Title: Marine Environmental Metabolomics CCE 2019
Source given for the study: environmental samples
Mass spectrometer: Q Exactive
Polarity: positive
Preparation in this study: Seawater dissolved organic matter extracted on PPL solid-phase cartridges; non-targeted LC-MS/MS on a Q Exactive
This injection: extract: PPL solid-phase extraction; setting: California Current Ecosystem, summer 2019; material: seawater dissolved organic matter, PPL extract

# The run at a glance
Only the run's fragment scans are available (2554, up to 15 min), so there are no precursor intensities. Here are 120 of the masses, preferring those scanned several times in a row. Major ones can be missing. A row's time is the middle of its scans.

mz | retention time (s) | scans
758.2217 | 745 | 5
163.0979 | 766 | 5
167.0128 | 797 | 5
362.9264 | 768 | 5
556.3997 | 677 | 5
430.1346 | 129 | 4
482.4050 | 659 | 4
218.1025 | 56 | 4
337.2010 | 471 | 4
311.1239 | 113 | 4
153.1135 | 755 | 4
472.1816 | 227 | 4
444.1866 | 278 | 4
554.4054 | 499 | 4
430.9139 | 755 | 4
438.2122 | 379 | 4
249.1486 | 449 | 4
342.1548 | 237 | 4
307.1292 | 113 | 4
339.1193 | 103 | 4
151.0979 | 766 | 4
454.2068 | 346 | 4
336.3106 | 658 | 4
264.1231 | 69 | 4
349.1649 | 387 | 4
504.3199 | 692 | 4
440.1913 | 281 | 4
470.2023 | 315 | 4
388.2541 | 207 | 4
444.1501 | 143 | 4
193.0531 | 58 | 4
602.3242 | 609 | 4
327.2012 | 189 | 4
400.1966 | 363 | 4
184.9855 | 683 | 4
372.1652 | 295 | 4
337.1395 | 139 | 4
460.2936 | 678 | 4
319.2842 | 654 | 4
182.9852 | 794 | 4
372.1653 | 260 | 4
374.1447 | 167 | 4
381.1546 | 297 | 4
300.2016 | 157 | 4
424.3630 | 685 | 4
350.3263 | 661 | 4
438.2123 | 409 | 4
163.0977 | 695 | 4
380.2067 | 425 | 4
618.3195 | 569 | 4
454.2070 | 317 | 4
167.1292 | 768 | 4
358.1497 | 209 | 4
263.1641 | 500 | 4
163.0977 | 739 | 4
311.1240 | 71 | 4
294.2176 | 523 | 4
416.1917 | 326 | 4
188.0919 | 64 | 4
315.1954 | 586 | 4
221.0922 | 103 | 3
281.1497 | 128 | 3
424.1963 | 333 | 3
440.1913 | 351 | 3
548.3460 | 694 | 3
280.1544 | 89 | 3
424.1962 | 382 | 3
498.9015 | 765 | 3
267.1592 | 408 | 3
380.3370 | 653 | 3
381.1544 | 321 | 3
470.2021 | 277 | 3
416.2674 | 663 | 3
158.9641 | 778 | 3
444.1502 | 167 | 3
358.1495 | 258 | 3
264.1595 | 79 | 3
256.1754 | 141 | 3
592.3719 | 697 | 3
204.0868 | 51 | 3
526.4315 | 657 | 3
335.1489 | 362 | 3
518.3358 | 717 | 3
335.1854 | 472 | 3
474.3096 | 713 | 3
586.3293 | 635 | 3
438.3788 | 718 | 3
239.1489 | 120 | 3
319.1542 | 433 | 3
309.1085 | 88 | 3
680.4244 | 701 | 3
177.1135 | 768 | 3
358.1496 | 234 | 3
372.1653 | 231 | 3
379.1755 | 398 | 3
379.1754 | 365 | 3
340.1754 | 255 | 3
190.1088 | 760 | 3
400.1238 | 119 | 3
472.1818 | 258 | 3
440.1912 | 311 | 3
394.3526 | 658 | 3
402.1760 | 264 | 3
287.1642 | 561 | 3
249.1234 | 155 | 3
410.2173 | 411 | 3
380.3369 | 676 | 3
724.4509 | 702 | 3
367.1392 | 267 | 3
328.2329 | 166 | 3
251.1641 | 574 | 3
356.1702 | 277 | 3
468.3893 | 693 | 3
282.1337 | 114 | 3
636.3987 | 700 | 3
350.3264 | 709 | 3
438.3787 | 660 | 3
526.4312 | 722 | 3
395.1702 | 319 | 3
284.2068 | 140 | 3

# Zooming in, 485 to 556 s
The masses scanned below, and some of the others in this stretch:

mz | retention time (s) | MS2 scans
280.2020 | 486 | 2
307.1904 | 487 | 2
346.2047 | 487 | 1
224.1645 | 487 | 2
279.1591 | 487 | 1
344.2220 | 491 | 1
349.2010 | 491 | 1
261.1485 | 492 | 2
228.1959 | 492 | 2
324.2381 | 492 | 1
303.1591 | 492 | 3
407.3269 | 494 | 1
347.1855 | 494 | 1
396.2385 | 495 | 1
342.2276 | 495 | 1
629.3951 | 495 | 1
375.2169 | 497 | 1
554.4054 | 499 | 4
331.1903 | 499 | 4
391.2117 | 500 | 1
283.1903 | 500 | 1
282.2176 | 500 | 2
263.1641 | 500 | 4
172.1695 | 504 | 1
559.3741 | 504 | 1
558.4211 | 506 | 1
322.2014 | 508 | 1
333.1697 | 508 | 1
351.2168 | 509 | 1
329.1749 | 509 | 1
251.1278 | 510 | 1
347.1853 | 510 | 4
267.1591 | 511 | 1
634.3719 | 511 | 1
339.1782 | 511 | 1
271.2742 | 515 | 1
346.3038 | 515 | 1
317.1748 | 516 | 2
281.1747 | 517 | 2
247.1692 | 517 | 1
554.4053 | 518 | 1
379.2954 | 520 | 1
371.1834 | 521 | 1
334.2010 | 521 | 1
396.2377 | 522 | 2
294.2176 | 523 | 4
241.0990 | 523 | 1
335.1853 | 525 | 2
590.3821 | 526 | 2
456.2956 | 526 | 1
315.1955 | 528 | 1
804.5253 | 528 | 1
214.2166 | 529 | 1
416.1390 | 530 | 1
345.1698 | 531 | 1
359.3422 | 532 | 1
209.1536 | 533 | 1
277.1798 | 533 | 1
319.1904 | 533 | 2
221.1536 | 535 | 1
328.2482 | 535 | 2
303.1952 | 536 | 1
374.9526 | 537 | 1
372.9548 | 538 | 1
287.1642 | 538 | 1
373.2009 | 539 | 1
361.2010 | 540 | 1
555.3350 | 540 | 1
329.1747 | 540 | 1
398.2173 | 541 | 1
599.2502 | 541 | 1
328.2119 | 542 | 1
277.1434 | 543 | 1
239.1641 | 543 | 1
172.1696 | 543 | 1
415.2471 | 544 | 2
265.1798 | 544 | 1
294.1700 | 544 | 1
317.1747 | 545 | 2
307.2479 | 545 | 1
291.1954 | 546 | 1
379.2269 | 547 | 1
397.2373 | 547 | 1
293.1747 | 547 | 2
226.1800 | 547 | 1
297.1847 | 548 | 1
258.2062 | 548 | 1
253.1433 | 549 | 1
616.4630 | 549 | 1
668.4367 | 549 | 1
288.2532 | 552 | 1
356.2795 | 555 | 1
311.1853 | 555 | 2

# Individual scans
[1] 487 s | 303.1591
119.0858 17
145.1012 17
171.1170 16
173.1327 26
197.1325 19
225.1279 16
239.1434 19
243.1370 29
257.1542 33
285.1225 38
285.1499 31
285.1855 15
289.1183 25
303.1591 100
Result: The ion is C18H23O4+.
Peak assignments: 303.1591 = C18H23O4+ (precursor); 285.1499 = C18H21O3+ (H2O lost); 257.1542 = C17H21O2+ (CH2O2 lost); 239.1434 = C17H19O+ (CH2O2 + H2O lost); 225.1279 = C16H17O+ (C2H6O3 lost); 197.1325 = C15H17+; 173.1327 = C13H17+; 171.1170 = C13H15+; 119.0858 = C9H11+

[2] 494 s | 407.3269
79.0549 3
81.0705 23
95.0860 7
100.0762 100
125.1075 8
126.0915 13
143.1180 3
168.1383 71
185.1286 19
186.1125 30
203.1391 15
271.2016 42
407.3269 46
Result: Ion C24H43N2O3+, likely [M+H]+ of C24H42N2O3; structure open.
Peak assignments: 407.3269 = C24H43N2O3+ (precursor); 271.2016 = C14H27N2O3+; 203.1391 = C9H19N2O3+; 186.1125 = C9H16NO3+; 185.1286 = C9H17N2O2+; 168.1383 = C10H18NO+; 126.0915 = C7H12NO+; 125.1075 = C7H13N2+; 100.0762 = C5H10NO+; 95.0860 = C7H11+; 81.0705 = C6H9+

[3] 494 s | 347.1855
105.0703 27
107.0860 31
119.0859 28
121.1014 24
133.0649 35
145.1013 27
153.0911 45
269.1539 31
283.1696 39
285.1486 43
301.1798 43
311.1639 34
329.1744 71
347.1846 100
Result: The ion is C20H27O5+.
Peak assignments: 347.1846 = C20H27O5+ (precursor); 301.1798 = C19H25O3+ (CH2O2 lost); 285.1486 = C18H21O3+ (C2H6O2 lost); 283.1696 = C19H23O2+ (CH2O2 + H2O lost); 269.1539 = C18H21O2+ (C2H6O3 lost); 153.0911 = C9H13O2+; 133.0649 = C9H9O+; 119.0859 = C9H11+; 107.0860 = C8H11+; 105.0703 = C8H9+

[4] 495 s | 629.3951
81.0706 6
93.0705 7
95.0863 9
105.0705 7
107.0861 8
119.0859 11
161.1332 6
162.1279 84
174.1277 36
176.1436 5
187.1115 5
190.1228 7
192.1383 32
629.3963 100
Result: Small ions: 174.1277 C12H16N+, 162.1279 C11H16N+, 161.1332 C12H17+, 119.0859 C9H11+, 107.0861 C8H11+, 105.0705 C8H9+, 95.0863 C7H11+, 93.0705 C7H9+, 81.0706 C6H9+. Candidate ion formulas, none certain: C39H53N2O5+ 0.45.

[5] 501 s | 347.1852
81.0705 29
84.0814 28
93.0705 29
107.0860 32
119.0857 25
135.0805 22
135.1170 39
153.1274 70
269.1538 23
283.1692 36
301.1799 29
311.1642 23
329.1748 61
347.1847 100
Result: Precursor loses H2O to 329.1748, 2 H2O to 311.1642, CH2O2 to 301.1799, CH2O2 + H2O to 283.1692. Small ions: 153.1274 C10H17O+, 135.1170 C10H15+, 135.0805 C9H11O+, 119.0857 C9H11+, 107.0860 C8H11+, 93.0705 C7H9+, 84.0814 C5H10N+, 81.0705 C6H9+. Possible markers: 84.0814 (lysine or pipecolate immonium).

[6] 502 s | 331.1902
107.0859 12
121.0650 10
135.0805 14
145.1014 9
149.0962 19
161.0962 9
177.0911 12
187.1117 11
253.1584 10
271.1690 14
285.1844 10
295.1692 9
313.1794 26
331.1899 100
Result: The ion is C20H27O4+.
Peak assignments: 331.1899 = C20H27O4+ (precursor); 295.1692 = C20H23O2+ (2 H2O lost); 253.1584 = C18H21O+ (C2H6O3 lost); 187.1117 = C13H15O+; 177.0911 = C11H13O2+; 161.0962 = C11H13O+; 149.0962 = C10H13O+; 135.0805 = C9H11O+; 121.0650 = C8H9O+; 107.0859 = C8H11+

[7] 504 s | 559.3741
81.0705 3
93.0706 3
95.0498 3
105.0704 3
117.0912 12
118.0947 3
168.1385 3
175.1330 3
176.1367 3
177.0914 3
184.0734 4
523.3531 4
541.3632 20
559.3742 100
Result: Tentative composition C32H51N2O6+.
Peak assignments: 559.3742 = C32H51N2O6+ (precursor); 523.3531 = C32H47N2O4+ (2 H2O lost); 177.0914 = C11H13O2+; 175.1330 = C9H19O3+; 168.1385 = C10H18NO+; 117.0912 = C6H13O2+; 105.0704 = C8H9+; 95.0498 = C6H7O+; 93.0706 = C7H9+; 81.0705 = C6H9+

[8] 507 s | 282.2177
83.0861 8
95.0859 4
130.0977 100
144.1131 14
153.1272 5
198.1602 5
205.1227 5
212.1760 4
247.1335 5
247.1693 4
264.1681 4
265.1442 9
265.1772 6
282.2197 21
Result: Small ions: 144.1131 C6H14N3O+, 130.0977 C5H12N3O+, 83.0861 C6H11+. Candidate ion formulas, none certain: C15H28N3O2+ 0.36.

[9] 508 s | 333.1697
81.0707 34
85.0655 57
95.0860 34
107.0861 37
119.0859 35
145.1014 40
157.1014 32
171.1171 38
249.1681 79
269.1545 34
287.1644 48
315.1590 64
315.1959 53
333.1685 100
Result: Precursor loses H2O to 315.1590, CH2O2 to 287.1644, CH2O2 + H2O to 269.1545, C6H10O5 to 171.1171. Small ions: 171.1171 C13H15+, 157.1014 C12H13+, 119.0859 C9H11+, 107.0861 C8H11+, 95.0860 C7H11+, 85.0655 C5H9O+.

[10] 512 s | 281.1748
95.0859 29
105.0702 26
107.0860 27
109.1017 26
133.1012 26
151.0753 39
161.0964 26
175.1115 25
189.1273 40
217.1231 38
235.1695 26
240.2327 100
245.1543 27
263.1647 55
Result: Ion C16H25O4+, likely [M+H]+ of C16H24O4; structure open.
Peak assignments: 263.1647 = C16H23O3+ (H2O lost); 245.1543 = C16H21O2+ (2 H2O lost); 235.1695 = C15H23O2+ (CH2O2 lost); 217.1231 = C14H17O2+; 189.1273 = C13H17O+ (C3H8O3 lost); 175.1115 = C12H15O+; 161.0964 = C11H13O+; 151.0753 = C9H11O2+; 109.1017 = C8H13+; 107.0860 = C8H11+; 105.0702 = C8H9+; 95.0859 = C7H11+

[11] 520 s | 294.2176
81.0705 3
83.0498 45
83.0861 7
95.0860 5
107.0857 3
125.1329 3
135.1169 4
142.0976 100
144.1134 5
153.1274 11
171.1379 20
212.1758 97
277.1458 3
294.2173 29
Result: Ion C16H28N3O2+, likely [M+H]+ of C16H27N3O2; structure open.
Peak assignments: 294.2173 = C16H28N3O2+ (precursor); 212.1758 = C11H22N3O+ (C5H6O lost); 171.1379 = C10H19O2+; 153.1274 = C10H17O+; 144.1134 = C6H14N3O+; 142.0976 = C6H12N3O+; 95.0860 = C7H11+; 83.0861 = C6H11+; 83.0498 = C5H7O+

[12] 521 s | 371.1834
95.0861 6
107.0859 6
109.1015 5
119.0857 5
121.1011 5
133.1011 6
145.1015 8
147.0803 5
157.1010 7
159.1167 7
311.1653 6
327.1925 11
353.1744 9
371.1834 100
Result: Tentative composition C20H28NaO5+.
Peak assignments: 371.1834 = C20H28NaO5+ (precursor); 311.1653 = C20H23O3+; 159.1167 = C12H15+; 157.1010 = C12H13+; 147.0803 = C10H11O+; 119.0857 = C9H11+; 109.1015 = C8H13+; 107.0859 = C8H11+; 95.0861 = C7H11+

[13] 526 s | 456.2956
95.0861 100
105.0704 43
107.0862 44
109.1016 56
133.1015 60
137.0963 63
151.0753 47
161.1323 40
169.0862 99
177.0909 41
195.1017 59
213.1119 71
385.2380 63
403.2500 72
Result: Ion C24H42NO7+, likely [M+NH4]+ of C24H38O7; structure open.
Peak assignments: 403.2500 = C24H35O5+ (2 H2O + NH3 lost); 385.2380 = C24H33O4+; 213.1119 = C11H17O4+; 195.1017 = C11H15O3+; 177.0909 = C11H13O2+; 169.0862 = C9H13O3+; 161.1323 = C12H17+; 151.0753 = C9H11O2+; 137.0963 = C9H13O+; 109.1016 = C8H13+; 107.0862 = C8H11+; 105.0704 = C8H9+; 95.0861 = C7H11+

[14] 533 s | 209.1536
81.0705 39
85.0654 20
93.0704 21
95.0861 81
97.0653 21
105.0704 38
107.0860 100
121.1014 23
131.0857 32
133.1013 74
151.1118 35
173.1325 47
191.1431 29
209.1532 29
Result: The ion is C13H21O2+.
Peak assignments: 209.1532 = C13H21O2+ (precursor); 191.1431 = C13H19O+ (H2O lost); 173.1325 = C13H17+ (2 H2O lost); 151.1118 = C10H15O+ (C3H6O lost); 131.0857 = C10H11+; 107.0860 = C8H11+; 105.0704 = C8H9+; 97.0653 = C6H9O+; 95.0861 = C7H11+; 93.0704 = C7H9+; 85.0654 = C5H9O+; 81.0705 = C6H9+

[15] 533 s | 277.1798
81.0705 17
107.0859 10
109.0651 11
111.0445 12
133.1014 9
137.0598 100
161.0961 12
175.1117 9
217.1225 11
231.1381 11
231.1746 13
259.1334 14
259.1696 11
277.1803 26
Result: The ion is C17H25O3+.
Peak assignments: 277.1803 = C17H25O3+ (precursor); 259.1696 = C17H23O2+ (H2O lost); 231.1746 = C16H23O+ (CH2O2 lost); 231.1381 = C15H19O2+ (C2H6O lost); 217.1225 = C14H17O2+ (C3H8O lost); 175.1117 = C12H15O+; 161.0961 = C11H13O+; 137.0598 = C8H9O2+; 111.0445 = C6H7O2+; 109.0651 = C7H9O+; 107.0859 = C8H11+; 81.0705 = C6H9+

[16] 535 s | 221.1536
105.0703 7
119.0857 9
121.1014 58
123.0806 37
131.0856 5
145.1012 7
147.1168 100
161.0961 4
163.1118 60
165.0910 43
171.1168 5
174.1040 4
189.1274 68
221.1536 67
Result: The ion is C14H21O2+.
Peak assignments: 221.1536 = C14H21O2+ (precursor); 189.1274 = C13H17O+ (CH4O lost); 171.1168 = C13H15+; 165.0910 = C10H13O2+ (C4H8 lost); 163.1118 = C11H15O+ (C3H6O lost); 147.1168 = C11H15+ (C3H6O2 lost); 131.0856 = C10H11+ (C4H10O2 lost); 123.0806 = C8H11O+ (C6H10O lost); 119.0857 = C9H11+; 105.0703 = C8H9+

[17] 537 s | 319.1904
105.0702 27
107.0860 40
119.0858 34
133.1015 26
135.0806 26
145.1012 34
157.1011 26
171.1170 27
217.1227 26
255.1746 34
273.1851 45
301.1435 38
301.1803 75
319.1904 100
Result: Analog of parthenolide (C=C1C(=O)OC2C1CCC(C)=CCCC1(C)OC21); mass difference +70.0419, +C4H6O. Ion C19H27O4+, neutral C19H26O4. Treat the relationship as a lead only.
Peak assignments: 319.1904 = C19H27O4+ (precursor); 301.1803 = C19H25O3+ (H2O lost); 273.1851 = C18H25O2+ (CH2O2 lost); 255.1746 = C18H23O+ (CH2O2 + H2O lost); 217.1227 = C14H17O2+; 171.1170 = C13H15+; 157.1011 = C12H13+; 119.0858 = C9H11+; 107.0860 = C8H11+; 105.0702 = C8H9+

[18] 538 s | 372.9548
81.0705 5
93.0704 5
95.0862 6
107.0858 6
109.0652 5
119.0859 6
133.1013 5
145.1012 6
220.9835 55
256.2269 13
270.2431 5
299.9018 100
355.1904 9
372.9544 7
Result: Ion C13H15Br2N2O+, likely [M+H]+ of C13H14Br2N2O; structure open. Class: Indoles and derivatives.
Peak assignments: 372.9544 = C13H15Br2N2O+ (precursor); 299.9018 = C10H8Br2N+ (C3H7NO lost); 220.9835 = C10H8BrN+•; 119.0859 = C9H11+; 109.0652 = C7H9O+; 107.0858 = C8H11+; 95.0862 = C7H11+; 93.0704 = C7H9+; 81.0705 = C6H9+

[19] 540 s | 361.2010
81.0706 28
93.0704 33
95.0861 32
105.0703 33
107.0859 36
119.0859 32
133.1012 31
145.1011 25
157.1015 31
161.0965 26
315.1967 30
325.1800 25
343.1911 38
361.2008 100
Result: The ion is C21H29O5+.
Peak assignments: 361.2008 = C21H29O5+ (precursor); 343.1911 = C21H27O4+ (H2O lost); 325.1800 = C21H25O3+ (2 H2O lost); 315.1967 = C20H27O3+ (CH2O2 lost); 161.0965 = C11H13O+; 157.1015 = C12H13+; 119.0859 = C9H11+; 107.0859 = C8H11+; 105.0703 = C8H9+; 95.0861 = C7H11+; 93.0704 = C7H9+; 81.0706 = C6H9+

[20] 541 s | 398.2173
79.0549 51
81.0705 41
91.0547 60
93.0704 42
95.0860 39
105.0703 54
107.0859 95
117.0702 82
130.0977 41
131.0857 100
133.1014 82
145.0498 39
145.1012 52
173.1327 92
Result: Ion C20H32NO7+, likely [M+NH4]+ of C20H28O7; structure open.
Peak assignments: 173.1327 = C13H17+; 145.0498 = C6H9O4+; 131.0857 = C10H11+; 117.0702 = C9H9+; 107.0859 = C8H11+; 105.0703 = C8H9+; 95.0860 = C7H11+; 93.0704 = C7H9+; 91.0547 = C7H7+; 81.0705 = C6H9+; 79.0549 = C6H7+

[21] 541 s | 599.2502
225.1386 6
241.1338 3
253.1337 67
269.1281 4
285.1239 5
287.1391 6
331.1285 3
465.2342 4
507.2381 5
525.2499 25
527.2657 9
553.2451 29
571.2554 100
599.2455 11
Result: The ion is C33H35N4O7+.
Peak assignments: 599.2455 = C33H35N4O7+ (precursor); 571.2554 = C32H35N4O6+ (CO lost); 553.2451 = C32H33N4O5+ (CH2O2 lost); 527.2657 = C31H35N4O4+ (C2O3 lost); 525.2499 = C31H33N4O4+ (C2H2O3 lost); 287.1391 = C16H19N2O3+; 285.1239 = C16H17N2O3+; 253.1337 = C16H17N2O+; 225.1386 = C15H17N2+

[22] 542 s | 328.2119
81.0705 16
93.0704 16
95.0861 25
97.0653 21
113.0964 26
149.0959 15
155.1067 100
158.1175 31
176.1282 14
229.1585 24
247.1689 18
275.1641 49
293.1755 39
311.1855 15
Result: The ion is C17H30NO5+.
Peak assignments: 311.1855 = C17H27O5+ (NH3 lost); 293.1755 = C17H25O4+ (H2O + NH3 lost); 275.1641 = C17H23O3+ (2 H2O + NH3 lost); 229.1585 = C16H21O+; 176.1282 = C8H18NO3+; 158.1175 = C8H16NO2+; 155.1067 = C9H15O2+; 149.0959 = C10H13O+; 113.0964 = C7H13O+; 97.0653 = C6H9O+; 95.0861 = C7H11+; 93.0704 = C7H9+; 81.0705 = C6H9+

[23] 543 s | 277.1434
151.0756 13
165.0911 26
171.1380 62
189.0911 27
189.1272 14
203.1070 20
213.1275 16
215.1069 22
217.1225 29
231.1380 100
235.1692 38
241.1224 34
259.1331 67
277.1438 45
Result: The ion is C16H21O4+.
Peak assignments: 277.1438 = C16H21O4+ (precursor); 259.1331 = C16H19O3+ (H2O lost); 241.1224 = C16H17O2+ (2 H2O lost); 231.1380 = C15H19O2+ (CH2O2 lost); 217.1225 = C14H17O2+ (C2H4O2 lost); 215.1069 = C14H15O2+ (C2H6O2 lost); 213.1275 = C15H17O+ (CH2O2 + H2O lost); 203.1070 = C13H15O2+ (C3H6O2 lost); 189.1272 = C13H17O+ (C3H4O3 lost); 189.0911 = C12H13O2+ (C4H8O2 lost); 165.0911 = C10H13O2+; 151.0756 = C9H11O2+

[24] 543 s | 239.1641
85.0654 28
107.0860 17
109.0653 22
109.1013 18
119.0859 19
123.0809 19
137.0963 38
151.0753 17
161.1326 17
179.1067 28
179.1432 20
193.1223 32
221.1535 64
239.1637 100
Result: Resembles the [M+H-H2O]+ spectrum of 5-hydroxyculmorin (CC1(C)C(O)CCC2(C)C3C(O)CC2(C)C(O)C31, m/z 237.1849); the precursor differs by +O -CH2. Ion formula C14H23O3+. The formula is firmer than the structure.
Peak assignments: 239.1637 = C14H23O3+ (precursor); 221.1535 = C14H21O2+ (H2O lost); 179.1432 = C12H19O+ (C2H4O2 lost); 179.1067 = C11H15O2+ (C3H8O lost); 161.1326 = C12H17+ (C2H6O3 lost); 151.0753 = C9H11O2+ (C5H12O lost); 137.0963 = C9H13O+; 123.0809 = C8H11O+; 119.0859 = C9H11+; 109.1013 = C8H13+; 109.0653 = C7H9O+; 107.0860 = C8H11+; 85.0654 = C5H9O+

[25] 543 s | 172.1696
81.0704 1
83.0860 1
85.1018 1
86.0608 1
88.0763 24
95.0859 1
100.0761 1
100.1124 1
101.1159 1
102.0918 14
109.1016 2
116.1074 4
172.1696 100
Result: Ion C10H22NO+, likely [M+H]+ of C10H21NO; structure open.
Peak assignments: 172.1696 = C10H22NO+ (precursor); 116.1074 = C6H14NO+ (C4H8 lost); 109.1016 = C8H13+; 102.0918 = C5H12NO+ (C5H10 lost); 100.0761 = C5H10NO+ (C5H12 lost); 95.0859 = C7H11+; 88.0763 = C4H10NO+ (C6H12 lost); 85.1018 = C6H13+ (C4H9NO lost)
Possible structures for C10H21NO [M+H]+ (probability): Decanamide, CCCCCCCCCC(N)=O 0.12; N,N-Dimethyloctanamide, CCCCCCCC(=O)N(C)C 0.07; something else 0.81

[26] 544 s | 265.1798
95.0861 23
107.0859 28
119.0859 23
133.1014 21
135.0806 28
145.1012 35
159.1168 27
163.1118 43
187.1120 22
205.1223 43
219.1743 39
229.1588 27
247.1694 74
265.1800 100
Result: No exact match. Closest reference: Damsin, C=C1C(=O)OC2C1CCC(C)C1CCC(=O)C12C ([M+H]+ 249.1485), shifted by +16.0313 (+CH4). So [M+H]+ of C16H24O3. The link is tentative.
Peak assignments: 265.1800 = C16H25O3+ (precursor); 247.1694 = C16H23O2+ (H2O lost); 229.1588 = C16H21O+ (2 H2O lost); 219.1743 = C15H23O+ (CH2O2 lost); 205.1223 = C13H17O2+ (C3H8O lost); 187.1120 = C13H15O+; 163.1118 = C11H15O+; 159.1168 = C12H15+; 135.0806 = C9H11O+; 119.0859 = C9H11+; 107.0859 = C8H11+; 95.0861 = C7H11+

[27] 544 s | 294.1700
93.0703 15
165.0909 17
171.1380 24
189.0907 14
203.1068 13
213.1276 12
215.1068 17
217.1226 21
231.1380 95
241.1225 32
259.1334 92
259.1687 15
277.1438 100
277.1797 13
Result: Ion C16H24NO4+, likely [M+NH4]+ of C16H20O4; structure open.
Peak assignments: 277.1438 = C16H21O4+ (NH3 lost); 259.1334 = C16H19O3+ (H2O + NH3 lost); 241.1225 = C16H17O2+ (2 H2O + NH3 lost); 231.1380 = C15H19O2+ (CH5NO2 lost); 217.1226 = C14H17O2+ (C2H7NO2 lost); 215.1068 = C14H15O2+; 213.1276 = C15H17O+; 203.1068 = C13H15O2+ (C3H9NO2 lost); 189.0907 = C12H13O2+; 171.1380 = C10H19O2+; 165.0909 = C10H13O2+; 93.0703 = C7H9+
Possible structures for C16H20O4 [M+NH4]+ (probability): CC1=C(C)C(=O)C(CCC2(C)CCC(=O)O2)=C(C)C1=O 0.24; CC(=CCC1=C(C)C(=O)C(C)=C(C)C1=O)CCC(=O)O 0.16; something else 0.60

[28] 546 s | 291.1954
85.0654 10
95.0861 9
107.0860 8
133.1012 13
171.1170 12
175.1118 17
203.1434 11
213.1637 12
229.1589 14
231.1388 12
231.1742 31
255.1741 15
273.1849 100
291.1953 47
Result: Ion C18H27O3+, likely [M+H]+ of C18H26O3; structure open.
Peak assignments: 291.1953 = C18H27O3+ (precursor); 273.1849 = C18H25O2+ (H2O lost); 255.1741 = C18H23O+ (2 H2O lost); 231.1742 = C16H23O+ (C2H4O2 lost); 231.1388 = C15H19O2+ (C3H8O lost); 229.1589 = C16H21O+ (C2H6O2 lost); 213.1637 = C16H21+ (C2H6O3 lost); 203.1434 = C14H19O+ (C4H8O2 lost); 175.1118 = C12H15O+; 171.1170 = C13H15+; 107.0860 = C8H11+; 95.0861 = C7H11+; 85.0654 = C5H9O+

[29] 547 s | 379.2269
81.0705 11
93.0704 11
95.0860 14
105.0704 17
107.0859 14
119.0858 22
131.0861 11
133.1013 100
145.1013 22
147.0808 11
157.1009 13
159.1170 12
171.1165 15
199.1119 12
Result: The ion is C25H31O3+.
Peak assignments: 199.1119 = C14H15O+; 171.1165 = C13H15+; 159.1170 = C12H15+; 157.1009 = C12H13+; 147.0808 = C10H11O+; 131.0861 = C10H11+; 119.0858 = C9H11+; 107.0859 = C8H11+; 105.0704 = C8H9+; 95.0860 = C7H11+; 93.0704 = C7H9+; 81.0705 = C6H9+

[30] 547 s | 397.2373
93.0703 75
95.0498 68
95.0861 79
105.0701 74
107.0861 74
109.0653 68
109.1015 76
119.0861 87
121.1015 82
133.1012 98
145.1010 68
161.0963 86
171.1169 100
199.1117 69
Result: The ion is C25H33O4+.
Peak assignments: 199.1117 = C14H15O+; 171.1169 = C13H15+; 161.0963 = C11H13O+; 119.0861 = C9H11+; 109.1015 = C8H13+; 109.0653 = C7H9O+; 107.0861 = C8H11+; 105.0701 = C8H9+; 95.0861 = C7H11+; 95.0498 = C6H7O+; 93.0703 = C7H9+

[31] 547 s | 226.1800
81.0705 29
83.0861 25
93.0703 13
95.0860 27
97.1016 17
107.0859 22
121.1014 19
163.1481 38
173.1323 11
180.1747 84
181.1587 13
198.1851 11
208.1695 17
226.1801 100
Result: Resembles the [M+H-H2O]+ spectrum of Brassylic acid (O=C(O)CCCCCCCCCCCC(=O)O, m/z 227.1642); the precursor differs by +HN -O. That gives C13H24NO2+. Likely change: O replaced by NH (such as acid to amide). Treat the relationship as a lead only.
Peak assignments: 226.1801 = C13H24NO2+ (precursor); 208.1695 = C13H22NO+ (H2O lost); 181.1587 = C12H21O+ (CH3NO lost); 180.1747 = C12H22N+ (CH2O2 lost); 173.1323 = C13H17+ (2 H2O + NH3 lost); 163.1481 = C12H19+ (CH5NO2 lost); 107.0859 = C8H11+; 97.1016 = C7H13+; 95.0860 = C7H11+; 93.0703 = C7H9+; 83.0861 = C6H11+; 81.0705 = C6H9+

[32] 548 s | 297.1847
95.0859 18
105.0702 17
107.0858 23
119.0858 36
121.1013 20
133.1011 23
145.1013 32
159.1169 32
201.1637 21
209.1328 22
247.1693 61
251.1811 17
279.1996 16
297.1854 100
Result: The ion is C20H25O2+.
Peak assignments: 297.1854 = C20H25O2+ (precursor); 251.1811 = C19H23+ (CH2O2 lost); 247.1693 = C16H23O2+ (C4H2 lost); 209.1328 = C16H17+ (C4H8O2 lost); 201.1637 = C15H21+ (C5H4O2 lost); 159.1169 = C12H15+; 119.0858 = C9H11+; 107.0858 = C8H11+; 105.0702 = C8H9+; 95.0859 = C7H11+

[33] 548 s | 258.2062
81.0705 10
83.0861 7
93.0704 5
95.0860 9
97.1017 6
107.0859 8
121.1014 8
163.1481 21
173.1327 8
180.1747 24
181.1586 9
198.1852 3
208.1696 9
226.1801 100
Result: The ion is C14H28NO3+. Class: Fatty Acyls.
Peak assignments: 226.1801 = C13H24NO2+ (CH4O lost); 208.1696 = C13H22NO+; 181.1586 = C12H21O+ (C2H7NO2 lost); 180.1747 = C12H22N+ (C2H6O3 lost); 173.1327 = C13H17+; 163.1481 = C12H19+; 107.0859 = C8H11+; 97.1017 = C7H13+; 95.0860 = C7H11+; 93.0704 = C7H9+; 83.0861 = C6H11+; 81.0705 = C6H9+

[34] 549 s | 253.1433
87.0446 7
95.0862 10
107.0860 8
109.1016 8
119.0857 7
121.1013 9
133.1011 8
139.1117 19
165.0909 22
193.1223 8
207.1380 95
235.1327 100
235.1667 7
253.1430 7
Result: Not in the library, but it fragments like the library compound (CC(C(=O)O)=C1CCC2(C)CCC(O)C(C)C2C1=O) offset by -14.0157 = -CH2. Likely C14H20O4, observed as [M+H]+. The scaffold is a hypothesis.
Peak assignments: 253.1430 = C14H21O4+ (precursor); 235.1327 = C14H19O3+ (H2O lost); 207.1380 = C13H19O2+ (CH2O2 lost); 193.1223 = C12H17O2+ (C2H4O2 lost); 119.0857 = C9H11+; 109.1016 = C8H13+; 107.0860 = C8H11+; 95.0862 = C7H11+

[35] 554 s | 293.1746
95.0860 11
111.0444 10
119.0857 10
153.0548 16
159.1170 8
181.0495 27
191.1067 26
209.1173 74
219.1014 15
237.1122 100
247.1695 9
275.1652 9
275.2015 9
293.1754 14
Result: Ion C17H25O4+, likely [M+H]+ of C17H24O4; structure open.
Peak assignments: 293.1754 = C17H25O4+ (precursor); 275.1652 = C17H23O3+ (H2O lost); 247.1695 = C16H23O2+ (CH2O2 lost); 237.1122 = C13H17O4+ (C4H8 lost); 219.1014 = C13H15O3+ (C4H10O lost); 209.1173 = C12H17O3+ (C5H8O lost); 191.1067 = C12H15O2+; 181.0495 = C9H9O4+; 159.1170 = C12H15+; 153.0548 = C8H9O3+; 119.0857 = C9H11+; 111.0444 = C6H7O2+; 95.0860 = C7H11+

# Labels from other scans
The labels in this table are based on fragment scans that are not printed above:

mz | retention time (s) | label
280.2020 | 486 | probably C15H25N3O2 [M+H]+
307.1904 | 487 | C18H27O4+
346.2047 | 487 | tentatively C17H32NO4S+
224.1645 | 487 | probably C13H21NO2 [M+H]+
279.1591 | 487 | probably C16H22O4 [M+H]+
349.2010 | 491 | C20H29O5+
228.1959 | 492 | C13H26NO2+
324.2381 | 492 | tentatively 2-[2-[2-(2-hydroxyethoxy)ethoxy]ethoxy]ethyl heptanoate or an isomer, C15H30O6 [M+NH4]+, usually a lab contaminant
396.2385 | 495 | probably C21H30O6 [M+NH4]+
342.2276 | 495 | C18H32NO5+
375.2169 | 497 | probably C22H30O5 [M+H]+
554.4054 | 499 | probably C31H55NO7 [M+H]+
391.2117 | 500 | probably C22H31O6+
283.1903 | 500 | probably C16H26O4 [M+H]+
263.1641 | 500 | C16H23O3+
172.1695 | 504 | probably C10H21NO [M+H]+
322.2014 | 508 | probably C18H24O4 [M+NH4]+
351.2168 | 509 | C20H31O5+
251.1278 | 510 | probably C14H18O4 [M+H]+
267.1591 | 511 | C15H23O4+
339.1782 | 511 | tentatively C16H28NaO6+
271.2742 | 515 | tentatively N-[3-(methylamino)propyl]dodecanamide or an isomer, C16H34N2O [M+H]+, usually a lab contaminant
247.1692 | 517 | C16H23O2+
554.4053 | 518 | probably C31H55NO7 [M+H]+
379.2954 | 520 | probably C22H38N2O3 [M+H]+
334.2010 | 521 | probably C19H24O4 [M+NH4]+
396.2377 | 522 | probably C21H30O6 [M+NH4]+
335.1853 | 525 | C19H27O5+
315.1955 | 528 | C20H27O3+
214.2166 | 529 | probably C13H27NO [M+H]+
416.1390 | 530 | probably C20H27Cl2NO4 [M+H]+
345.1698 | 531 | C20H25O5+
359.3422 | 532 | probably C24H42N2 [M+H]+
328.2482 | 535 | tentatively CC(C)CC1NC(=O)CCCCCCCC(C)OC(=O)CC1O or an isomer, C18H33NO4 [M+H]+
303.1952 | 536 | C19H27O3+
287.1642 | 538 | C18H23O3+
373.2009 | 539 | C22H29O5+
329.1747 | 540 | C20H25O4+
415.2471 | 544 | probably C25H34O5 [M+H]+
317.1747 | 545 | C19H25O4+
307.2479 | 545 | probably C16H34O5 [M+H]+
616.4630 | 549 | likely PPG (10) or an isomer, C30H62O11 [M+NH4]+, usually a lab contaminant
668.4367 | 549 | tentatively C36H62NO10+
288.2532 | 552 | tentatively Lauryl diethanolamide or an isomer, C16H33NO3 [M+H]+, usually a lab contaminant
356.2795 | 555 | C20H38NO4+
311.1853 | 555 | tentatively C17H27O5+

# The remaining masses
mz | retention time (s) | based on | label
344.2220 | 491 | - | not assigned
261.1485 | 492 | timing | probably [M+H-H2O]+ of the molecule that gives 279.1591 (C16H22O4)
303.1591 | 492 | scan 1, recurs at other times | C18H23O4+ (perhaps background, or a peak's tail)
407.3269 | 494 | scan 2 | probably C24H42N2O3 [M+H]+
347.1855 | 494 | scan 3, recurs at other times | C20H27O5+ (perhaps background, or a peak's tail)
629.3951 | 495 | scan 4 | not assigned
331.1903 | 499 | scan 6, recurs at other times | C20H27O4+ (perhaps background, or a peak's tail)
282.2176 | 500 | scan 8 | not assigned
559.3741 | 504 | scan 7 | tentatively C32H51N2O6+
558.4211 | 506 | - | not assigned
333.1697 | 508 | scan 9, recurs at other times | not assigned (perhaps background, or a peak's tail)
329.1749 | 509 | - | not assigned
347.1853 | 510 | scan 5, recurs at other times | not assigned (perhaps background, or a peak's tail)
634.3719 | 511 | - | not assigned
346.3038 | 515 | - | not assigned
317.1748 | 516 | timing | probably [M+H]+ of the molecule that gives 334.2010 (C19H24O4)
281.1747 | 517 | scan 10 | probably C16H24O4 [M+H]+
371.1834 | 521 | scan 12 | tentatively C20H28NaO5+
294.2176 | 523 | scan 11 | probably C16H27N3O2 [M+H]+
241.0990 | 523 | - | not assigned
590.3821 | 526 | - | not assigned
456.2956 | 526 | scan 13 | probably C24H38O7 [M+NH4]+
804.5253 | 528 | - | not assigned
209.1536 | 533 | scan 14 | C13H21O2+
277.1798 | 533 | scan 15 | C17H25O3+
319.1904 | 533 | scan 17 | C19H27O4+
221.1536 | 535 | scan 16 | C14H21O2+
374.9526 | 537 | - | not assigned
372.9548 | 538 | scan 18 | probably C13H14Br2N2O [M+H]+
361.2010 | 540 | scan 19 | C21H29O5+
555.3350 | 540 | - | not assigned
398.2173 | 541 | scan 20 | probably C20H28O7 [M+NH4]+
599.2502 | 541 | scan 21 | C33H35N4O7+
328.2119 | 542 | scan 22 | C17H30NO5+
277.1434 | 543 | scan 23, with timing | probably [M+H]+ of the molecule that gives 294.1700 (C16H20O4)
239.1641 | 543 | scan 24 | C14H23O3+
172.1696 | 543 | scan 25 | probably C10H21NO [M+H]+
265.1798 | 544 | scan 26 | probably C16H24O3 [M+H]+
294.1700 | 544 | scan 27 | probably C16H20O4 [M+NH4]+
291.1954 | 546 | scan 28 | probably C18H26O3 [M+H]+
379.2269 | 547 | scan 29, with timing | probably [M+H-2H2O]+ of the molecule that gives 415.2471 (C25H34O5)
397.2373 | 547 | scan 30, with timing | probably [M+H-H2O]+ of the molecule that gives 415.2471 (C25H34O5)
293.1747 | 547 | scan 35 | probably C17H24O4 [M+H]+
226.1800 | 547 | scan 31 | C13H24NO2+
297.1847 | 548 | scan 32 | C20H25O2+
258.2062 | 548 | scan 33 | C14H28NO3+
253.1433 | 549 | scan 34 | probably C14H20O4 [M+H]+

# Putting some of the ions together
- At 487 s, 2 masses probably come from one molecule, C16H22O4: 279.1591 [M+H]+ and 261.1485 [M+H-H2O]+.
- At 521 s, 2 masses probably come from one molecule, C19H24O4: 334.2010 [M+NH4]+ and 317.1748 [M+H]+.
- At 544 s, 3 masses probably come from one molecule, C25H34O5: 415.2471 [M+H]+, 397.2373 [M+H-H2O]+ and 379.2269 [M+H-2H2O]+.
- At 544 s, 2 masses probably come from one molecule, C16H20O4: 294.1700 [M+NH4]+ and 277.1434 [M+H]+.